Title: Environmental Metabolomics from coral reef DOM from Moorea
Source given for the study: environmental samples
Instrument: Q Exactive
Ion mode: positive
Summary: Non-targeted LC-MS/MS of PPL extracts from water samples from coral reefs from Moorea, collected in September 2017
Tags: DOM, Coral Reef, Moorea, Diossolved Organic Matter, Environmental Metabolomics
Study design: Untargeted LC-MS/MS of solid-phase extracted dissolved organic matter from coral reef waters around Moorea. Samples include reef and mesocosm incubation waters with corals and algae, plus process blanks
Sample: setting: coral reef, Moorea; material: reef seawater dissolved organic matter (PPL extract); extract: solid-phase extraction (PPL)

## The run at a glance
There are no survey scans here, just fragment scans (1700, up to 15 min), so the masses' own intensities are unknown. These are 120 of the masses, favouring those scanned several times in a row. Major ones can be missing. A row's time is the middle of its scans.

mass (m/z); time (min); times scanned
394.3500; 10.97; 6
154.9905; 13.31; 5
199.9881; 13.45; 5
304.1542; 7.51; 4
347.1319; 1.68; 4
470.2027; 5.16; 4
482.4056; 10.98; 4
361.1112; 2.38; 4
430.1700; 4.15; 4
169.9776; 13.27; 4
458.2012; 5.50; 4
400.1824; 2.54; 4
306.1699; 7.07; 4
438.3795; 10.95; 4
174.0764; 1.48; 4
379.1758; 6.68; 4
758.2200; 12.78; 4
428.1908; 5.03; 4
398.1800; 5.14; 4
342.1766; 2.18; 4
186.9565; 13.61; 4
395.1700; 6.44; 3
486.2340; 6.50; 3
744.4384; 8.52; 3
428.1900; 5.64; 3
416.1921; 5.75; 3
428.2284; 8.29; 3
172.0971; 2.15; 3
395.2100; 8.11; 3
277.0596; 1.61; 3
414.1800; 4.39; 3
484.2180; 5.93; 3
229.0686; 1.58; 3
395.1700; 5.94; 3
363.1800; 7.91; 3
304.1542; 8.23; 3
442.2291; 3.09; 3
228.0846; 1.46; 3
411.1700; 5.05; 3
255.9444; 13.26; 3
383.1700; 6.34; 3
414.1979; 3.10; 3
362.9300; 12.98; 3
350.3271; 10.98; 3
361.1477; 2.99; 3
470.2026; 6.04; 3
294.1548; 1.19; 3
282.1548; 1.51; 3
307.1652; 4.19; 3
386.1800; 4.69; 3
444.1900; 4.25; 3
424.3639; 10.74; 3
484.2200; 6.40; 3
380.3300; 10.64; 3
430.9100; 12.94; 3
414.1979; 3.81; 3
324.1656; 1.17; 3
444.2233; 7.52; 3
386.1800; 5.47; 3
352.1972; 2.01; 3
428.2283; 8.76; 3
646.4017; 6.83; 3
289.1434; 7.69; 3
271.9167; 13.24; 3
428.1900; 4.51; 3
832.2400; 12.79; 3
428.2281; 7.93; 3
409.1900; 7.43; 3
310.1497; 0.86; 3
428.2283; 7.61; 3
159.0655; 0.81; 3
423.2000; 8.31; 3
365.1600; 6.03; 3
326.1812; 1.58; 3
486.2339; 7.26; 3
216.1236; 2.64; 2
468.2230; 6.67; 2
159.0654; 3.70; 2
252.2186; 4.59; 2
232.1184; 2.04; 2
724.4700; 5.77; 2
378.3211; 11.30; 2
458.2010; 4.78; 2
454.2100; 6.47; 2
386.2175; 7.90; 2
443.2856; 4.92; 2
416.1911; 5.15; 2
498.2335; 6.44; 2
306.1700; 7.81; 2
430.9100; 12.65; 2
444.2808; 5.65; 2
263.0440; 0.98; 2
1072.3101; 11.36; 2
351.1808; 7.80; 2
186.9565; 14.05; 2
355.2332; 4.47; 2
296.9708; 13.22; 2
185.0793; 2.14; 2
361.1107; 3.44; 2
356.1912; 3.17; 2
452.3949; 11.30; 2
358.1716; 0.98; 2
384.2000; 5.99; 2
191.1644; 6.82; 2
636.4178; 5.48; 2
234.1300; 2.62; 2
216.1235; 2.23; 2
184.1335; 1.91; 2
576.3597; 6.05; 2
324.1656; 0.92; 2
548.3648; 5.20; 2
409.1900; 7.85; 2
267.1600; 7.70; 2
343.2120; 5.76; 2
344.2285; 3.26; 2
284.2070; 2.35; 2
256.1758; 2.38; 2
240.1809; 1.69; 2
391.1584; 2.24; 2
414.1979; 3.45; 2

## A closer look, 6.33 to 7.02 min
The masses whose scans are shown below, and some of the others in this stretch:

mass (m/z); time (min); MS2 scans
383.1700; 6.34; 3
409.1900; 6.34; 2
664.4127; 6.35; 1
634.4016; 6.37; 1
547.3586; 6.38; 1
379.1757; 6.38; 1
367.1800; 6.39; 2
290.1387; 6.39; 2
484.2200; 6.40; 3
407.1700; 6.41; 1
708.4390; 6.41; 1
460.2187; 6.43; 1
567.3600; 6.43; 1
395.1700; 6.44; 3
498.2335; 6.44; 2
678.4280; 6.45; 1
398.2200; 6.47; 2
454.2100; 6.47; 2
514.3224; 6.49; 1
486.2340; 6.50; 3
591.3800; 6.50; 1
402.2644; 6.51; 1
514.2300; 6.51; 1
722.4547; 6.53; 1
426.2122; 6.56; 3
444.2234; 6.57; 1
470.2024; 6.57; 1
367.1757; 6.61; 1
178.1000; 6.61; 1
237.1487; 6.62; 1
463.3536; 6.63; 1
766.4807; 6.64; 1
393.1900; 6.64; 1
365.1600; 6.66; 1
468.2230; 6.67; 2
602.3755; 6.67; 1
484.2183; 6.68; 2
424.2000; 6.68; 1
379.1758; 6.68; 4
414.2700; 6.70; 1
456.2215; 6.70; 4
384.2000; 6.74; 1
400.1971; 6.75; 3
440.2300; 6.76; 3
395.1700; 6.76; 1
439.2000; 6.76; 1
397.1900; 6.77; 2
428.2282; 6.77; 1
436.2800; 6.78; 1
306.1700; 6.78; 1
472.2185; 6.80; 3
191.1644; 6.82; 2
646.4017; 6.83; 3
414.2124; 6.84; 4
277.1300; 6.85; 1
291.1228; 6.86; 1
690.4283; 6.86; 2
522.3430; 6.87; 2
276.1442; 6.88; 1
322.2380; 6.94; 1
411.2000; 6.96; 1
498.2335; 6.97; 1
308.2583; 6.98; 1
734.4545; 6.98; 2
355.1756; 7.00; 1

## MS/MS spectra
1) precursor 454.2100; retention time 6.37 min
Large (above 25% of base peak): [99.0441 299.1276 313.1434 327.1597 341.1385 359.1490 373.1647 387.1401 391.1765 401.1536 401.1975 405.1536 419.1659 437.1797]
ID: Fragments with one fitting formula: 99.0441 C5H7O2+.

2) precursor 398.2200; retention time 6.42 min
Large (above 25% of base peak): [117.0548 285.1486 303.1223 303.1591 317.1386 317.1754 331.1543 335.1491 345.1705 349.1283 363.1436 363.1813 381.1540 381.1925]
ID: Precursor loses NH3 to 381.1925. Fragments with one fitting formula: 117.0548 C5H9O3+.

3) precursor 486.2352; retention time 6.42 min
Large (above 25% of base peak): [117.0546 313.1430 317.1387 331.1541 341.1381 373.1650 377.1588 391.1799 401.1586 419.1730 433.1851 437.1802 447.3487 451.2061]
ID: C23H36NO10+; most likely C23H32O10 as [M+NH4]+. No structure assigned. Confidence 0.89.
Peak formulas, by exact mass:
  437.1802: C22H29O9+
  433.1851: C23H29O8+ (loss of 2 H2O + NH3)
  373.1650: C21H25O6+
  341.1381: C20H21O5+
  117.0546: C5H9O3+

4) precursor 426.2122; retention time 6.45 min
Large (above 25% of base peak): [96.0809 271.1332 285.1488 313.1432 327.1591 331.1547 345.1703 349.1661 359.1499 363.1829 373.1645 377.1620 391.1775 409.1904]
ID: Composition C21H32NO8+; not identified further. Confidence 1.00.
Peak formulas, by exact mass:
  373.1645: C21H25O6+ (loss of 2 H2O + NH3)
  359.1499: C20H23O6+
  349.1661: C19H25O6+ (loss of C2H7NO2)
  345.1703: C20H25O5+
  331.1547: C19H23O5+
  327.1591: C20H23O4+
  313.1432: C19H21O4+
  285.1488: C18H21O3+

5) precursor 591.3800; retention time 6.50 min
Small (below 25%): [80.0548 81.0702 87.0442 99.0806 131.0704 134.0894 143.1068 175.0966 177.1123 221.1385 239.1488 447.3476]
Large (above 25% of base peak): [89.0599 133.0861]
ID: C26H56NO13+; most likely C26H52O13 as [M+NH4]+. No structure assigned. What was isolated is the M+1 isotope of that ion. Confidence 0.85.

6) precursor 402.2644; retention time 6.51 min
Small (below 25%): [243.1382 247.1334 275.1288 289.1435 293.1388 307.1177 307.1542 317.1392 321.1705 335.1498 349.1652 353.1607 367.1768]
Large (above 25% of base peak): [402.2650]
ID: Ion formula probably C24H36NO4+. Another ion of the same compound would help confirm this.

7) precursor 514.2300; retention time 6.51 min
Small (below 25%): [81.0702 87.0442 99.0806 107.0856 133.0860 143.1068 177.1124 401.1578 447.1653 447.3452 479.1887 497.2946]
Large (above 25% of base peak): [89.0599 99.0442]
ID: C24H36NO11+; most likely C24H32O11 as [M+NH4]+. No structure assigned. Confidence 0.85.
Peak formulas, by exact mass:
  447.1653: C23H27O9+
  177.1124: C8H17O4+
  143.1068: C8H15O2+
  133.0860: C6H13O3+
  107.0856: C8H11+
  99.0806: C6H11O+
  99.0442: C5H7O2+
  89.0599: C4H9O2+
  87.0442: C4H7O2+
  81.0702: C6H9+

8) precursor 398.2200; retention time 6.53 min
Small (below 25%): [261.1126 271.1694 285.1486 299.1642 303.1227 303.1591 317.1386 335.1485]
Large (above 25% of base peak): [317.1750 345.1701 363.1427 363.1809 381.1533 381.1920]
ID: Unknown.

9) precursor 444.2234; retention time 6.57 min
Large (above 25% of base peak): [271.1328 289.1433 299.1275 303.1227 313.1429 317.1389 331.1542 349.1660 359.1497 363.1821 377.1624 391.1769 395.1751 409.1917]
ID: C21H34NO9+; most likely C21H30O9 as [M+NH4]+. No structure assigned.

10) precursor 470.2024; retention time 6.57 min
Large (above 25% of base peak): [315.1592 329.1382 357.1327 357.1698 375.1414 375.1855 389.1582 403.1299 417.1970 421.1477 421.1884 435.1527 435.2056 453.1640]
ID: Composition C22H32NO10+; not identified further.

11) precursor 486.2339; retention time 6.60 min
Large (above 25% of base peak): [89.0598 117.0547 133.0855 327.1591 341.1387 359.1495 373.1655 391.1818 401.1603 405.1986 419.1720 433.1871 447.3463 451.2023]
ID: C23H36NO10+; most likely C23H32O10 as [M+NH4]+. No structure assigned. Confidence 0.85.
Peak formulas, by exact mass:
  433.1871: C23H29O8+ (loss of 2 H2O + NH3)
  401.1603: C22H25O7+
  373.1655: C21H25O6+
  359.1495: C20H23O6+
  341.1387: C20H21O5+
  327.1591: C20H23O4+
  133.0855: C6H13O3+
  117.0547: C5H9O3+
  89.0598: C4H9O2+

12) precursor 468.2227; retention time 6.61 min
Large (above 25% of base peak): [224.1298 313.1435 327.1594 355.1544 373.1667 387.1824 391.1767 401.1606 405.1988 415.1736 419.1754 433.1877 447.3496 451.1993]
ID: Composition C23H34NO9+; not identified further. Confidence 0.99.
Peak formulas, by exact mass:
  405.1988: C18H31NO9+•
  401.1606: C22H25O7+
  391.1767: C21H27O7+ (loss of C2H7NO2)
  355.1544: C21H23O5+
  327.1594: C20H23O4+

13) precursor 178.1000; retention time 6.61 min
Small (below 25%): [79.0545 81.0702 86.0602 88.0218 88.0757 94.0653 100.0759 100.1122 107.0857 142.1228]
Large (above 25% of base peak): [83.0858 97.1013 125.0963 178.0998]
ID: Tentatively 8-chlorooctanamide, NC(=O)CCCCCCCCl (C8H16ClNO, [M+H]+). Confidence 0.64.
Peak formulas, by exact mass:
  178.0998: C8H17ClNO+ (precursor)
  142.1228: C8H16NO+ (loss of HCl)
  100.1122: C6H14N+ (loss of C2H3ClO)
  100.0759: C5H10NO+ (loss of C3H7Cl)
  97.1013: C7H13+ (loss of CH4ClNO)
  86.0602: C4H8NO+ (loss of C4H9Cl)
  83.0858: C6H11+ (loss of C2H6ClNO)
  81.0702: C6H9+
  79.0545: C6H7+
Structure candidates for C8H16ClNO [M+H]+, most likely first:
  0.64 8-chlorooctanamide, NC(=O)CCCCCCCCl
  0.36 other

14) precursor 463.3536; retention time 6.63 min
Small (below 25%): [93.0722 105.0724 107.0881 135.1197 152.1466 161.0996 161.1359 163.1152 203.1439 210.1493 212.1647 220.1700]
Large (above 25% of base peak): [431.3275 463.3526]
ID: Tentative formulas, best first: C27H47N2O4+ 0.59. The first would be C27H46N2O4 as [M+H]+. Under C27H47N2O4+: assigned ions: 431.3275 C26H43N2O3+, 220.1700 C14H22NO+, 212.1647 C12H22NO2+, 210.1493 C12H20NO2+, 203.1439 C14H19O+. Precursor loses CH4O to 431.3275.

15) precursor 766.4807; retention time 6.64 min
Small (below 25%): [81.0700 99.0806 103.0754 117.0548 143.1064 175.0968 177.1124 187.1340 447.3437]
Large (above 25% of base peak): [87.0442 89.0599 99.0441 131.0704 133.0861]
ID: C34H72NO17+; most likely C34H68O17 as [M+NH4]+. No structure assigned. Confidence 0.90.
Peak formulas, by exact mass:
  187.1340: C10H19O3+
  177.1124: C8H17O4+
  175.0968: C8H15O4+
  143.1064: C8H15O2+
  133.0861: C6H13O3+
  131.0704: C6H11O3+
  117.0548: C5H9O3+
  103.0754: C5H11O2+
  99.0806: C6H11O+
  99.0441: C5H7O2+
  89.0599: C4H9O2+
  87.0442: C4H7O2+
  81.0700: C6H9+

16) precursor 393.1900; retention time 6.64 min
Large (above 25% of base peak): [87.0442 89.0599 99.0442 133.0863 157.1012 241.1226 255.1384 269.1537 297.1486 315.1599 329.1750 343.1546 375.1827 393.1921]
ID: C21H29O7+; most likely C21H28O7 as [M+H]+. No structure assigned. A better scan would help confirm this. Confidence 0.71.
Peak formulas, by exact mass:
  393.1921: C21H29O7+ (precursor)
  343.1546: C20H23O5+
  329.1750: C20H25O4+ (loss of CH2O2 + H2O)
  315.1599: C19H23O4+ (loss of C2H6O3)
  297.1486: C19H21O3+
  269.1537: C18H21O2+ (loss of C3H8O5)
  255.1384: C17H19O2+ (loss of C4H10O5)
  241.1226: C16H17O2+ (loss of C5H12O5)
  157.1012: C12H13+
  133.0863: C6H13O3+
  99.0442: C5H7O2+
  89.0599: C4H9O2+
  87.0442: C4H7O2+

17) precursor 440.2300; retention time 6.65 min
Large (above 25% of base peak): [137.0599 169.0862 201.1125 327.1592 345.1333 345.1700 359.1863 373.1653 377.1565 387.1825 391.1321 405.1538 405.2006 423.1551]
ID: C22H34NO8+; most likely C22H30O8 as [M+NH4]+. No structure assigned. Confidence 0.95.
Peak formulas, by exact mass:
  373.1653: C21H25O6+
  359.1863: C21H27O5+
  345.1700: C20H25O5+
  345.1333: C19H21O6+
  327.1592: C20H23O4+
  201.1125: C10H17O4+
  169.0862: C9H13O3+
  137.0599: C8H9O2+

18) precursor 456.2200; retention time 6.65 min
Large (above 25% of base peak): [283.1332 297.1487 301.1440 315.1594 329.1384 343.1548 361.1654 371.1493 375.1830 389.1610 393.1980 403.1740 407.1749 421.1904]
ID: Unassigned.

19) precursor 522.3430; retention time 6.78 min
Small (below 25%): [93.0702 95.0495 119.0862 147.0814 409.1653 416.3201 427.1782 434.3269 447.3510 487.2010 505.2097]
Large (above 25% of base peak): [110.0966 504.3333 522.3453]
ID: Ion formula probably C29H48NO7+. Confidence 0.81.
Peak formulas, by exact mass:
  522.3453: C29H48NO7+ (precursor)
  504.3333: C29H46NO6+ (loss of H2O)
  434.3269: C26H44NO4+ (loss of C3H4O3)
  147.0814: C10H11O+
  119.0862: C9H11+
  110.0966: C7H12N+
  95.0495: C6H7O+
  93.0702: C7H9+

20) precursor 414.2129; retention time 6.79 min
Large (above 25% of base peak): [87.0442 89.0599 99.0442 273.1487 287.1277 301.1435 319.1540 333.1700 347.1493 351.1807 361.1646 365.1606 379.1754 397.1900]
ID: C20H32NO8+; most likely C20H28O8 as [M+NH4]+. No structure assigned. Confidence 0.95.
Peak formulas, by exact mass:
  379.1754: C20H27O7+ (loss of H2O + NH3)
  365.1606: C19H25O7+
  361.1646: C20H25O6+ (loss of 2 H2O + NH3)
  351.1807: C19H27O6+ (loss of CH5NO2)
  347.1493: C19H23O6+
  333.1700: C19H25O5+
  319.1540: C18H23O5+
  301.1435: C18H21O4+
  287.1277: C17H19O4+
  273.1487: C17H21O3+
  99.0442: C5H7O2+
  89.0599: C4H9O2+
  87.0442: C4H7O2+

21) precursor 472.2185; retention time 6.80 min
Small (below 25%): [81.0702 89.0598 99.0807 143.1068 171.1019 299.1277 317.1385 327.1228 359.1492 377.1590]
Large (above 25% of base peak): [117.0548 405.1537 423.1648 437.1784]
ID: C22H34NO10+; most likely C22H30O10 as [M+NH4]+. No structure assigned. Confidence 0.95.
Peak formulas, by exact mass:
  423.1648: C21H27O9+
  377.1590: C20H25O7+
  359.1492: C20H23O6+
  327.1228: C19H19O5+
  171.1019: C9H15O3+
  143.1068: C8H15O2+
  117.0548: C5H9O3+
  99.0807: C6H11O+
  89.0598: C4H9O2+
  81.0702: C6H9+

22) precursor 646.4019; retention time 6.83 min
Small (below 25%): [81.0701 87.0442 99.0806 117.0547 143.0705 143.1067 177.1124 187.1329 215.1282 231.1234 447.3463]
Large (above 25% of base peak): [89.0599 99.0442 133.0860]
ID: C29H60NO14+; most likely C29H56O14 as [M+NH4]+. No structure assigned. Confidence 0.99. Likely class: Carboxylic acids and derivatives.
Peak formulas, by exact mass:
  187.1329: C10H19O3+
  177.1124: C8H17O4+
  143.1067: C8H15O2+
  143.0705: C7H11O3+
  133.0860: C6H13O3+
  117.0547: C5H9O3+
  99.0806: C6H11O+
  99.0442: C5H7O2+
  89.0599: C4H9O2+
  87.0442: C4H7O2+
  81.0701: C6H9+
Structure candidates for C29H56O14 [M+NH4]+, most likely first:
  0.21 C#CCOCCOCCOCCOCCOCCOCCOCCOCCOCCOCCOCCOCCOCCO
  0.79 other

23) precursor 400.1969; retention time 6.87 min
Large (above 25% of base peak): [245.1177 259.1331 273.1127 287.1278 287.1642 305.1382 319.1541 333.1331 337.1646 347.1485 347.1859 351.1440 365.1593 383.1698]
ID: C19H30NO8+; most likely C19H26O8 as [M+NH4]+. No structure assigned. Confidence 0.97.
Peak formulas, by exact mass:
  383.1698: C19H27O8+ (loss of NH3)
  365.1593: C19H25O7+ (loss of H2O + NH3)
  351.1440: C18H23O7+
  347.1485: C19H23O6+ (loss of 2 H2O + NH3)
  337.1646: C18H25O6+ (loss of CH5NO2)
  333.1331: C18H21O6+
  319.1541: C18H23O5+
  305.1382: C17H21O5+
  287.1642: C18H23O3+
  287.1278: C17H19O4+
  273.1127: C16H17O4+
  259.1331: C16H19O3+

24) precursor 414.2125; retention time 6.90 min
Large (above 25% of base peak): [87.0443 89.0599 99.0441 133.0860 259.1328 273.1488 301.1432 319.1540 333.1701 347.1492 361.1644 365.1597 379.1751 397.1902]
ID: C20H32NO8+; most likely C20H28O8 as [M+NH4]+. No structure assigned. Confidence 0.95.
Peak formulas, by exact mass:
  379.1751: C20H27O7+ (loss of H2O + NH3)
  365.1597: C19H25O7+
  361.1644: C20H25O6+ (loss of 2 H2O + NH3)
  347.1492: C19H23O6+
  333.1701: C19H25O5+
  319.1540: C18H23O5+
  301.1432: C18H21O4+
  273.1488: C17H21O3+
  133.0860: C6H13O3+
  99.0441: C5H7O2+
  89.0599: C4H9O2+
  87.0443: C4H7O2+

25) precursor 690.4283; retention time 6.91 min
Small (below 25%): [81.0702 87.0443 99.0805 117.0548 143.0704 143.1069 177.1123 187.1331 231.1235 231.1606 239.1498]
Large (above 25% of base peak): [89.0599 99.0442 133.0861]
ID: C31H64NO15+; most likely C31H60O15 as [M+NH4]+. No structure assigned. Confidence 0.99.
Peak formulas, by exact mass:
  187.1331: C10H19O3+
  177.1123: C8H17O4+
  143.1069: C8H15O2+
  143.0704: C7H11O3+
  133.0861: C6H13O3+
  117.0548: C5H9O3+
  99.0805: C6H11O+
  99.0442: C5H7O2+
  89.0599: C4H9O2+
  87.0443: C4H7O2+
  81.0702: C6H9+
Structure candidates for C31H60O15 [M+NH4]+, most likely first:
  0.19 C#CCOCCOCCOCCOCCOCCOCCOCCOCCOCCOCCOCCOCCOCCOCCO
  0.06 C=CC(=O)OCCOCCOCCOCCOCCOCCOCCOCCOCCOCCOCCOCCOCCOCC
  0.75 other

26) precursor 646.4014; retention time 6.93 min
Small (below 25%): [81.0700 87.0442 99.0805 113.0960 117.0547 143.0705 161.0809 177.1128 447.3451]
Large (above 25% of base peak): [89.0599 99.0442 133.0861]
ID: C29H60NO14+; most likely C29H56O14 as [M+NH4]+. No structure assigned. Confidence 0.99.
Peak formulas, by exact mass:
  177.1128: C8H17O4+
  133.0861: C6H13O3+
  117.0547: C5H9O3+
  99.0805: C6H11O+
  99.0442: C5H7O2+
  89.0599: C4H9O2+
  87.0442: C4H7O2+
  81.0700: C6H9+
Structure candidates for C29H56O14 [M+NH4]+, most likely first:
  0.21 C#CCOCCOCCOCCOCCOCCOCCOCCOCCOCCOCCOCCOCCOCCO
  0.79 other

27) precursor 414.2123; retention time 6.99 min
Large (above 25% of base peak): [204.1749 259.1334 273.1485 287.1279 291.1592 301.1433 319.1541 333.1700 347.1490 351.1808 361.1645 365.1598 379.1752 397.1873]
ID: Composition C20H32NO8+; not identified further. Confidence 1.00.
Peak formulas, by exact mass:
  397.1873: C20H29O8+ (loss of NH3)
  379.1752: C20H27O7+ (loss of H2O + NH3)
  365.1598: C19H25O7+
  361.1645: C20H25O6+ (loss of 2 H2O + NH3)
  351.1808: C19H27O6+ (loss of CH5NO2)
  347.1490: C19H23O6+
  333.1700: C19H25O5+
  319.1541: C18H23O5+
  301.1433: C18H21O4+
  291.1592: C17H23O4+ (loss of C3H9NO4)
  287.1279: C17H19O4+
  273.1485: C17H21O3+
  204.1749: C14H22N+

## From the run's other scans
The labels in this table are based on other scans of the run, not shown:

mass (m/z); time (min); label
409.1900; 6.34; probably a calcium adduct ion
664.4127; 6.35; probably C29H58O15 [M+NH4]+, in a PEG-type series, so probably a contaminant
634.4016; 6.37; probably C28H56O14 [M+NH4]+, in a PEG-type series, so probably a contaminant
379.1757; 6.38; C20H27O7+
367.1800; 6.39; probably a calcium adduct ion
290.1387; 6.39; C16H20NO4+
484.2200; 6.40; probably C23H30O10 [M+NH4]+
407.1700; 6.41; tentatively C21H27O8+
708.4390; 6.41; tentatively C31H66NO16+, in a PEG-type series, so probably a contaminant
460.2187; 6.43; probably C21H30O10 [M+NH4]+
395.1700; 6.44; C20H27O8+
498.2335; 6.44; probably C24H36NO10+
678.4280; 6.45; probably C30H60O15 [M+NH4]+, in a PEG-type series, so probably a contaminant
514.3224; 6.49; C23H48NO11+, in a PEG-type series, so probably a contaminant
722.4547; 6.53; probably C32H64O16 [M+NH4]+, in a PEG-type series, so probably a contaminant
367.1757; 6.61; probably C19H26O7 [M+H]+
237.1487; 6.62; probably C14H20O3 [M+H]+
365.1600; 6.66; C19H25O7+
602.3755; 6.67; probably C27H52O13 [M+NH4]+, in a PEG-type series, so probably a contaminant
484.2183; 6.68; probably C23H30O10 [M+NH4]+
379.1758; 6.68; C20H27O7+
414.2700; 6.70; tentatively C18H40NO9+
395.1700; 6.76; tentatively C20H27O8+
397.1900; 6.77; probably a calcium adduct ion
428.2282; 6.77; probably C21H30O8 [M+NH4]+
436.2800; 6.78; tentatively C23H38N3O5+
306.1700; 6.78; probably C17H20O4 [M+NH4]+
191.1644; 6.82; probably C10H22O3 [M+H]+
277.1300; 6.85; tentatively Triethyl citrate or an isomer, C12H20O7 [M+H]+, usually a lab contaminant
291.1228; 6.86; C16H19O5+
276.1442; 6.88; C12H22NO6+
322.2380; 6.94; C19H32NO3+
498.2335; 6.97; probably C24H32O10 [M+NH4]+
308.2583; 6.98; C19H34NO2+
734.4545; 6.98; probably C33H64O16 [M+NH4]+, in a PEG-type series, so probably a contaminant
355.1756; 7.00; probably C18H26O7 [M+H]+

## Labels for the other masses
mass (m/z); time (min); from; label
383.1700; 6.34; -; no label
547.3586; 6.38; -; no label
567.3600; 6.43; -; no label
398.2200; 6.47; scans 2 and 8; no label
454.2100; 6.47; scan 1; no label
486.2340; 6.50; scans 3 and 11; probably C23H32O10 [M+NH4]+
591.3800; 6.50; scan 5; perhaps an isotope peak of C26H56NO13+
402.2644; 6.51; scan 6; tentatively C24H36NO4+
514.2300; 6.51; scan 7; probably C24H32O11 [M+NH4]+
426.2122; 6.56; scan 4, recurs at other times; C21H32NO8+ (perhaps background, or a peak's tail)
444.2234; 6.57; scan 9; probably C21H30O9 [M+NH4]+
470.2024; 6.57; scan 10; probably C22H32NO10+
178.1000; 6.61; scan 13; tentatively 8-chlorooctanamide, C8H16ClNO [M+H]+
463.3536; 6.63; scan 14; no label
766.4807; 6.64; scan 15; probably C34H68O17 [M+NH4]+, in a PEG-type series, so probably a contaminant
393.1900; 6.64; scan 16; probably C21H28O7 [M+H]+
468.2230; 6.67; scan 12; C23H34NO9+
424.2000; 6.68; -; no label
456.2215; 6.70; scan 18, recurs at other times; no label (perhaps background, or a peak's tail)
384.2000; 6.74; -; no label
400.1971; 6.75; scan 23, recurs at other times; probably C19H26O8 [M+NH4]+ (perhaps background, or a peak's tail)
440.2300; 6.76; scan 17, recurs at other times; probably C22H30O8 [M+NH4]+ (perhaps background, or a peak's tail)
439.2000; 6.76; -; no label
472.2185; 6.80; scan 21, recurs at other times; probably C22H30O10 [M+NH4]+ (perhaps background, or a peak's tail)
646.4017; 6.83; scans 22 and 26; probably C29H56O14 [M+NH4]+, in a PEG-type series, so probably a contaminant
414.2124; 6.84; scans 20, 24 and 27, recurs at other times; probably C20H28O8 [M+NH4]+ (perhaps background, or a peak's tail)
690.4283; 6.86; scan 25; probably C31H60O15 [M+NH4]+, in a PEG-type series, so probably a contaminant
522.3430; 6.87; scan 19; tentatively C29H48NO7+
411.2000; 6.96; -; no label